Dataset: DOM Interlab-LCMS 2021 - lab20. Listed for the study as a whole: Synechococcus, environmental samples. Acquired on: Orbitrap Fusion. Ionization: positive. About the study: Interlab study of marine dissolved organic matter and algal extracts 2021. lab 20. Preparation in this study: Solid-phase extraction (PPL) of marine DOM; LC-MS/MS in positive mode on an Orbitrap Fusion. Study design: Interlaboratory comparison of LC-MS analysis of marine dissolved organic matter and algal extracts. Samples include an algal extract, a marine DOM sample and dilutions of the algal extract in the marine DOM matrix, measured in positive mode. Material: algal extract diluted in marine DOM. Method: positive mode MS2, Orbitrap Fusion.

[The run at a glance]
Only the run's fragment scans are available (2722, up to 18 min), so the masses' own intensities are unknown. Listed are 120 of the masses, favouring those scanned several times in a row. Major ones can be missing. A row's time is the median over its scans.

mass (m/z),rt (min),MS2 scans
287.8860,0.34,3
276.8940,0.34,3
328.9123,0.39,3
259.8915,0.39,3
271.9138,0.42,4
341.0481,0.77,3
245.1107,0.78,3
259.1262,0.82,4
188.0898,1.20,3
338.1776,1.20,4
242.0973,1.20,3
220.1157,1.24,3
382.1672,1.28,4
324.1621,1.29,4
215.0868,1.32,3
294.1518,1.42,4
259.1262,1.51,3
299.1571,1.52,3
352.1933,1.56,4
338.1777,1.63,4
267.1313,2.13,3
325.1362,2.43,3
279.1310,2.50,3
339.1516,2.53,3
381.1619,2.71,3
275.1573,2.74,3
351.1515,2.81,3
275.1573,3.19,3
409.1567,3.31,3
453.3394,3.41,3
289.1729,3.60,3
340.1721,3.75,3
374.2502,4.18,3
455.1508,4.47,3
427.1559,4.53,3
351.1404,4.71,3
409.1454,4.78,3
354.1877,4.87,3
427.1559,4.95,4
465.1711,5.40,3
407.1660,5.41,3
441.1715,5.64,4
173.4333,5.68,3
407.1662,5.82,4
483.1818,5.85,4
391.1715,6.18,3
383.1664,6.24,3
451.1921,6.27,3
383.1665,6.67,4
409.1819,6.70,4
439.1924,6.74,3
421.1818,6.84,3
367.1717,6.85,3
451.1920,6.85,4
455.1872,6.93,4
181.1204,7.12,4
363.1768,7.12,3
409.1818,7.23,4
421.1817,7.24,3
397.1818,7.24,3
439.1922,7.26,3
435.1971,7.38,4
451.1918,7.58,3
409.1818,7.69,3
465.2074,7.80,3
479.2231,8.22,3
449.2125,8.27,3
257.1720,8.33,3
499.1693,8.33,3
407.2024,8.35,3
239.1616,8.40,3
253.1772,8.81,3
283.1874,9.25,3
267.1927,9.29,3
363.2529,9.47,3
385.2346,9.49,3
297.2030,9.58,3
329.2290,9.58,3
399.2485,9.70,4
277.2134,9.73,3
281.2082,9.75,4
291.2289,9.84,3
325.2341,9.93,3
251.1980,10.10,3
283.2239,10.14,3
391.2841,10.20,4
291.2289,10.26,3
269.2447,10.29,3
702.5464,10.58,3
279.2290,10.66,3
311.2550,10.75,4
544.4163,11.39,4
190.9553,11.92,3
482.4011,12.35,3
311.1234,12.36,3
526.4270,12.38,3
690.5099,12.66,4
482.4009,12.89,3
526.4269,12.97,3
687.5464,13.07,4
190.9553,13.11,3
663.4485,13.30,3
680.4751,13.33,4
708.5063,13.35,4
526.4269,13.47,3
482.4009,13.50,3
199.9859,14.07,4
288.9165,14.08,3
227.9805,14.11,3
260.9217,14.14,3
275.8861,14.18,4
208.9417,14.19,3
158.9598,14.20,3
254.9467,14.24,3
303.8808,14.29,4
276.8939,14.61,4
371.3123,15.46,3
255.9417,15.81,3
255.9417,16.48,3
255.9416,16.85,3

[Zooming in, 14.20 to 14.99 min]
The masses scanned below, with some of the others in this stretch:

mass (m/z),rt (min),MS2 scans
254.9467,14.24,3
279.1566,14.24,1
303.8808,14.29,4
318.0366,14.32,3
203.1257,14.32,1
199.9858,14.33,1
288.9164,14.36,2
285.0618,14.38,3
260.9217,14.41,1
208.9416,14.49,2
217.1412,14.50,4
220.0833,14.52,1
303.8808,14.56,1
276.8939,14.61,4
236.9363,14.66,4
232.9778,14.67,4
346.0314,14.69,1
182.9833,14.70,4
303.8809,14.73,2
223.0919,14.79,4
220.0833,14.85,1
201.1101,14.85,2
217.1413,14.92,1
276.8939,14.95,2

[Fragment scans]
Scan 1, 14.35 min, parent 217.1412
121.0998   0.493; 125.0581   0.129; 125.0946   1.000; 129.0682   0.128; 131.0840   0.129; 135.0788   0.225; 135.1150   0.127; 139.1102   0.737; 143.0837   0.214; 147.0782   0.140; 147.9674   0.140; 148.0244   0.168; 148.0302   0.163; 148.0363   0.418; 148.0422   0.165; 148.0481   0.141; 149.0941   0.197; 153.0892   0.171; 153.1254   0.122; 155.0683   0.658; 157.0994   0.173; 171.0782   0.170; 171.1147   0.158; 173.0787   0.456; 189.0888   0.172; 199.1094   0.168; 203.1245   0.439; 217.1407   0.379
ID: Likely formula C11H20O4 ([M+H]+, ion C11H21O4+). (p = 0.93).
Peak formulas, by exact mass:
- 217.1407 C11H21O4+ (precursor)
- 203.1245 C10H19O4+ (CH2 lost)
- 173.0787 C8H13O4+ (C3H8 lost)
- 155.0683 C8H11O3+
- 153.1254 C10H17O+ (CH2O2 + H2O lost)
- 153.0892 C9H13O2+
- 149.0941 C10H13O+
- 147.0782 C10H11O+
- 139.1102 C9H15O+ (C2H6O3 lost)
- 135.1150 C10H15+
- 135.0788 C9H11O+
- 131.0840 C10H11+
- 129.0682 C10H9+
- 125.0946 C8H13O+ (C3H8O3 lost)
- 121.0998 C9H13+

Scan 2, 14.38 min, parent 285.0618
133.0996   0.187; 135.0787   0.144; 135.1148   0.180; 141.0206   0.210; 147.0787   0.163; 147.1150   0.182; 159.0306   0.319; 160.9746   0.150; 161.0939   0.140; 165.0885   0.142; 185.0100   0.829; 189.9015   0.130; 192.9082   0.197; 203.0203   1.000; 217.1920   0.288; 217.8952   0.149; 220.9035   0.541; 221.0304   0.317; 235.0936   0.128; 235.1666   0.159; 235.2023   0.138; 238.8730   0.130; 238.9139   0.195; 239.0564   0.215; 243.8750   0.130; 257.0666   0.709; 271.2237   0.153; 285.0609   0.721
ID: Likely metal adduct ion. (p = 0.62)

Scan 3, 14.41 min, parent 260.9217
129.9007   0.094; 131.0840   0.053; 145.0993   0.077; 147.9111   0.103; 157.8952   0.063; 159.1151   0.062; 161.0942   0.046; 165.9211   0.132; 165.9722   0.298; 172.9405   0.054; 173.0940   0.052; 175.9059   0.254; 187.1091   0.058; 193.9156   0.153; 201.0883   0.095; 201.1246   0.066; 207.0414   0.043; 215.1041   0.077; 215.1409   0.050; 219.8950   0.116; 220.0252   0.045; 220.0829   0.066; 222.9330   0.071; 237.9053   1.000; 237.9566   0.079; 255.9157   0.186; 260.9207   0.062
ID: Likely inorganic or metal-containing ion. (p = 0.80)

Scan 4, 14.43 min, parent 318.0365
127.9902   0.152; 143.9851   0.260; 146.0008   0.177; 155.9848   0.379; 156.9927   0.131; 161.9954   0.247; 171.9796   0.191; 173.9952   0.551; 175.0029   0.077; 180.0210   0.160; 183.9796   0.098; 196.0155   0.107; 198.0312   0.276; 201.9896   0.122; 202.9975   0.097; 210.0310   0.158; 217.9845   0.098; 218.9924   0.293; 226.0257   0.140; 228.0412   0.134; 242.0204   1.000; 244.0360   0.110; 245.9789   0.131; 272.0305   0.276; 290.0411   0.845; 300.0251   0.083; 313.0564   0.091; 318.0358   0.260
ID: Reads as iron adduct ion (FeC11H18O7+). (p = 0.90)

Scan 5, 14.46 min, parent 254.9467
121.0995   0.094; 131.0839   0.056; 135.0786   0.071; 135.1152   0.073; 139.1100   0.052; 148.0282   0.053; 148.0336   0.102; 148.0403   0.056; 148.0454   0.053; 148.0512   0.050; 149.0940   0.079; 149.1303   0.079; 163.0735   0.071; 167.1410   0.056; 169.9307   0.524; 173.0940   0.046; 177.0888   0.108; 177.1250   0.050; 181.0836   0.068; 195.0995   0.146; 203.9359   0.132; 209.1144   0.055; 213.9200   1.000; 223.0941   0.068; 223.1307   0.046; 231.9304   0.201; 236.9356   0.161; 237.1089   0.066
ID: Precursor loses H2O to 236.9356. Formula: undetermined. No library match.

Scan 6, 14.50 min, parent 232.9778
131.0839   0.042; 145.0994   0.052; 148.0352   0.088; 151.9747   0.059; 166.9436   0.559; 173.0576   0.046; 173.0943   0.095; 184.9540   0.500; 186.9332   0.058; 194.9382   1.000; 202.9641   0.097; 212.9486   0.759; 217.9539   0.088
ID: Likely inorganic or metal-containing ion. (p = 0.80)

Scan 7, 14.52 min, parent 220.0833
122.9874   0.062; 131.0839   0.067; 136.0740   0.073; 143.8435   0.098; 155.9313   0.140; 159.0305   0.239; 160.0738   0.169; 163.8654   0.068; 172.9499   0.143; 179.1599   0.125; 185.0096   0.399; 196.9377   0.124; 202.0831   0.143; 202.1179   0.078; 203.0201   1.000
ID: Likely metal adduct ion. (p = 0.70)

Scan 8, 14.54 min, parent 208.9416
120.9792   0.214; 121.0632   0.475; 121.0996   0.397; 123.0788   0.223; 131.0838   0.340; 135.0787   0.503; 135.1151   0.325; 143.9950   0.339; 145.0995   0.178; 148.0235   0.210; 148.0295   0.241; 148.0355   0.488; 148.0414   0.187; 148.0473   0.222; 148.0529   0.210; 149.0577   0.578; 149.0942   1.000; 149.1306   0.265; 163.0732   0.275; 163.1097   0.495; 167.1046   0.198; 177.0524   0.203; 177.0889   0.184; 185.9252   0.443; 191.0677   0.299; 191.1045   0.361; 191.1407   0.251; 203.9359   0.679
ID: Formula: undetermined. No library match.

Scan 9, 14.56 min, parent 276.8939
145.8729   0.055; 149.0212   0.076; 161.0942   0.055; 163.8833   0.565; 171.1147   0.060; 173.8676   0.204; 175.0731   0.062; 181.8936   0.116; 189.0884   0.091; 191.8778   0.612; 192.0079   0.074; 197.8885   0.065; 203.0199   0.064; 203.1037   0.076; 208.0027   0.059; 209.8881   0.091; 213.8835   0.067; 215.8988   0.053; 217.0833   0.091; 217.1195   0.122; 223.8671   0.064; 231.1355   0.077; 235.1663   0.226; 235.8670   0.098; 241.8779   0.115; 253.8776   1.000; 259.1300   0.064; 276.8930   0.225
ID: Likely inorganic or metal-containing ion. (p = 0.80)

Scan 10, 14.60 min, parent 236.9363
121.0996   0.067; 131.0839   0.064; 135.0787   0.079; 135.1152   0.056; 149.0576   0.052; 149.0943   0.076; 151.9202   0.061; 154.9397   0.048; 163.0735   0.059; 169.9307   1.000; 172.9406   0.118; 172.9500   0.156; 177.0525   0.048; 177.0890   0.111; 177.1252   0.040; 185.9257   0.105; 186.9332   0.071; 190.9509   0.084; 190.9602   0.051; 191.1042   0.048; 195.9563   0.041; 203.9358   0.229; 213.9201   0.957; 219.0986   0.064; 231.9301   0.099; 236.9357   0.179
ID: Likely inorganic or metal-containing ion. (p = 0.80)

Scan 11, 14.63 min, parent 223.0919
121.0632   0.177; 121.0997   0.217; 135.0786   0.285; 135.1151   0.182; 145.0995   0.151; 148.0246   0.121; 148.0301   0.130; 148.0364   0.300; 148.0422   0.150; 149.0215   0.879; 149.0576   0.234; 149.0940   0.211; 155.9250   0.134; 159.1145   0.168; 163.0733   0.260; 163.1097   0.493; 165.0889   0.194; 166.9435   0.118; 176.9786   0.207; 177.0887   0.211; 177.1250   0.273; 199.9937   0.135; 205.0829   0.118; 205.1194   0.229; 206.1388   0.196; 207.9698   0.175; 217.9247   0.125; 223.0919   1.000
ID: Ion formula C10H16NaO4+; adduct and structure open. This ion alone may not settle the call.

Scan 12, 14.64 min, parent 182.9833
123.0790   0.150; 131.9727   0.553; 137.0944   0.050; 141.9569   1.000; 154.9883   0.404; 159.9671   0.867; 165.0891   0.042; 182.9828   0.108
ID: Likely inorganic or metal-containing ion. (p = 0.80)

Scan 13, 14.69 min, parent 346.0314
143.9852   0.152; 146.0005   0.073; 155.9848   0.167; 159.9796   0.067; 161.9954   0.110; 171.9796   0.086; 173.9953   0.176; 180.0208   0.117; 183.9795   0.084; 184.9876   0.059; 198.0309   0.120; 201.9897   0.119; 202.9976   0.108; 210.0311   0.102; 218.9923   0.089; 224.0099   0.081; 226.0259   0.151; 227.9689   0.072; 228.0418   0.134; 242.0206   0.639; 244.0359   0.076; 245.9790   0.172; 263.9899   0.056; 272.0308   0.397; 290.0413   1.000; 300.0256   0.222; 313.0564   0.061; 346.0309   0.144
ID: Reads as iron adduct ion (FeC12H18O8+). (p = 0.87)

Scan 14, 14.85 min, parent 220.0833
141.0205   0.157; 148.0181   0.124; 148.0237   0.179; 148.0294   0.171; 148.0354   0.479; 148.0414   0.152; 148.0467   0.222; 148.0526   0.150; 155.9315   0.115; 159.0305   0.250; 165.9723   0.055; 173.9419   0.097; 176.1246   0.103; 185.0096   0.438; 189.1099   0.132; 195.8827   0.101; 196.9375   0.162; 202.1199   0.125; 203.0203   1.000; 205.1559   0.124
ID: Reads as calcium adduct ion (CaC7H18NO4+). (p = 0.62)

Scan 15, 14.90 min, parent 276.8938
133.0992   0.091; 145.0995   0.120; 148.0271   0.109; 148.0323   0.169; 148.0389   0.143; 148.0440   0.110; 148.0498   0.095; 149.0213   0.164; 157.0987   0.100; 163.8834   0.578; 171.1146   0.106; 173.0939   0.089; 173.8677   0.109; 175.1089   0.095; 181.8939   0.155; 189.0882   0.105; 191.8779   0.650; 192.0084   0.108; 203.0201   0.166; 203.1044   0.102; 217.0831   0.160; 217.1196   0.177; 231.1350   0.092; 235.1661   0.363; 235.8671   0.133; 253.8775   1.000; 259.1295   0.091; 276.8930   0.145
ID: Likely metal adduct ion. (p = 0.58)

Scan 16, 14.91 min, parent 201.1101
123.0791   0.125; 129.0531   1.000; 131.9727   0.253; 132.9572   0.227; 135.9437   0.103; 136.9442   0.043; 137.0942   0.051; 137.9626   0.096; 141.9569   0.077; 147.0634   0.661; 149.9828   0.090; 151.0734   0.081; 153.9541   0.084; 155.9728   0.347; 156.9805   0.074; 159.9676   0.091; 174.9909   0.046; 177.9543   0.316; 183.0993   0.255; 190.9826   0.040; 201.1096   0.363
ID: Likely formula C10H16O4 ([M+H]+, ion C10H17O4+). (p = 0.86).
Peak formulas, by exact mass:
- 201.1096 C10H17O4+ (precursor)
- 183.0993 C10H15O3+ (H2O lost)
- 151.0734 C9H11O2+
- 147.0634 C6H11O4+ (C4H6 lost)
- 137.0942 C9H13O+ (CH2O2 + H2O lost)
- 129.0531 C6H9O3+ (C4H8O lost)
- 123.0791 C8H11O+ (C2H6O3 lost)

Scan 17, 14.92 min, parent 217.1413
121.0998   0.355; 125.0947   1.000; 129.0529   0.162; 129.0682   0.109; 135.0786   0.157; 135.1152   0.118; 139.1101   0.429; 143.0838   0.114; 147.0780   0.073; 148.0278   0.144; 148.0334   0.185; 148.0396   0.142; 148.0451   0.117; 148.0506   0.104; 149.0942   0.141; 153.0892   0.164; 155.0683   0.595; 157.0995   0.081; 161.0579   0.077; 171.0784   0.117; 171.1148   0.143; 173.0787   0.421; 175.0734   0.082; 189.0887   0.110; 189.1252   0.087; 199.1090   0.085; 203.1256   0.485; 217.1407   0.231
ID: Likely formula C11H20O4 ([M+H]+, ion C11H21O4+). (p = 0.94).
Peak formulas, by exact mass:
- 217.1407 C11H21O4+ (precursor)
- 203.1256 C10H19O4+ (CH2 lost)
- 173.0787 C8H13O4+ (C3H8 lost)
- 155.0683 C8H11O3+
- 153.0892 C9H13O2+
- 149.0942 C10H13O+
- 147.0780 C10H11O+
- 139.1101 C9H15O+ (C2H6O3 lost)
- 135.1152 C10H15+
- 135.0786 C9H11O+
- 129.0682 C10H9+
- 129.0529 C6H9O3+ (C5H12O lost)
- 125.0947 C8H13O+ (C3H8O3 lost)
- 121.0998 C9H13+

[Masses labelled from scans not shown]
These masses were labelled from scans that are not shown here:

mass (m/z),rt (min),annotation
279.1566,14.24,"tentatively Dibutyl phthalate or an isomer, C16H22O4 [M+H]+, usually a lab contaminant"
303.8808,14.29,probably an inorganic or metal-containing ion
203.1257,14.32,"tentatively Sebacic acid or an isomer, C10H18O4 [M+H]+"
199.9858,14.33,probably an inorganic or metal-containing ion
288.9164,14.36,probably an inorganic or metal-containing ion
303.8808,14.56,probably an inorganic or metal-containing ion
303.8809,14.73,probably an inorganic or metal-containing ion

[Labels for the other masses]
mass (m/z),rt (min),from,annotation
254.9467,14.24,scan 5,unassigned
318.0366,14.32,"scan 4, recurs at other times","probably an iron adduct ion (perhaps background, or a peak's tail)"
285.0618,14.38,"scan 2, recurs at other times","probably a metal adduct ion (perhaps background, or a peak's tail)"
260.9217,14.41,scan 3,probably an inorganic or metal-containing ion
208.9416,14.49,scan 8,unassigned
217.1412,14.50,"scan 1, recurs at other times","probably C11H20O4 [M+H]+ (perhaps background, or a peak's tail)"
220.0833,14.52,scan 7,probably a metal adduct ion
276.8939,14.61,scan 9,probably an inorganic or metal-containing ion
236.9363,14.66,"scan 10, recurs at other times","probably an inorganic or metal-containing ion (perhaps background, or a peak's tail)"
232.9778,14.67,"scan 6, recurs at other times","probably an inorganic or metal-containing ion (perhaps background, or a peak's tail)"
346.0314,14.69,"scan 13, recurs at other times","probably an iron adduct ion (perhaps background, or a peak's tail)"
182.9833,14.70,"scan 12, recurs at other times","probably an inorganic or metal-containing ion (perhaps background, or a peak's tail)"
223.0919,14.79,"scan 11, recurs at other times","probably C10H16NaO4+ (perhaps background, or a peak's tail)"
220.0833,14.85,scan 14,probably a calcium adduct ion
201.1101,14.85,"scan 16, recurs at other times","probably C10H16O4 [M+H]+ (perhaps background, or a peak's tail)"
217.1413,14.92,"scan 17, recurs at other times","probably C11H20O4 [M+H]+ (perhaps background, or a peak's tail)"
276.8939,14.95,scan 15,probably a metal adduct ion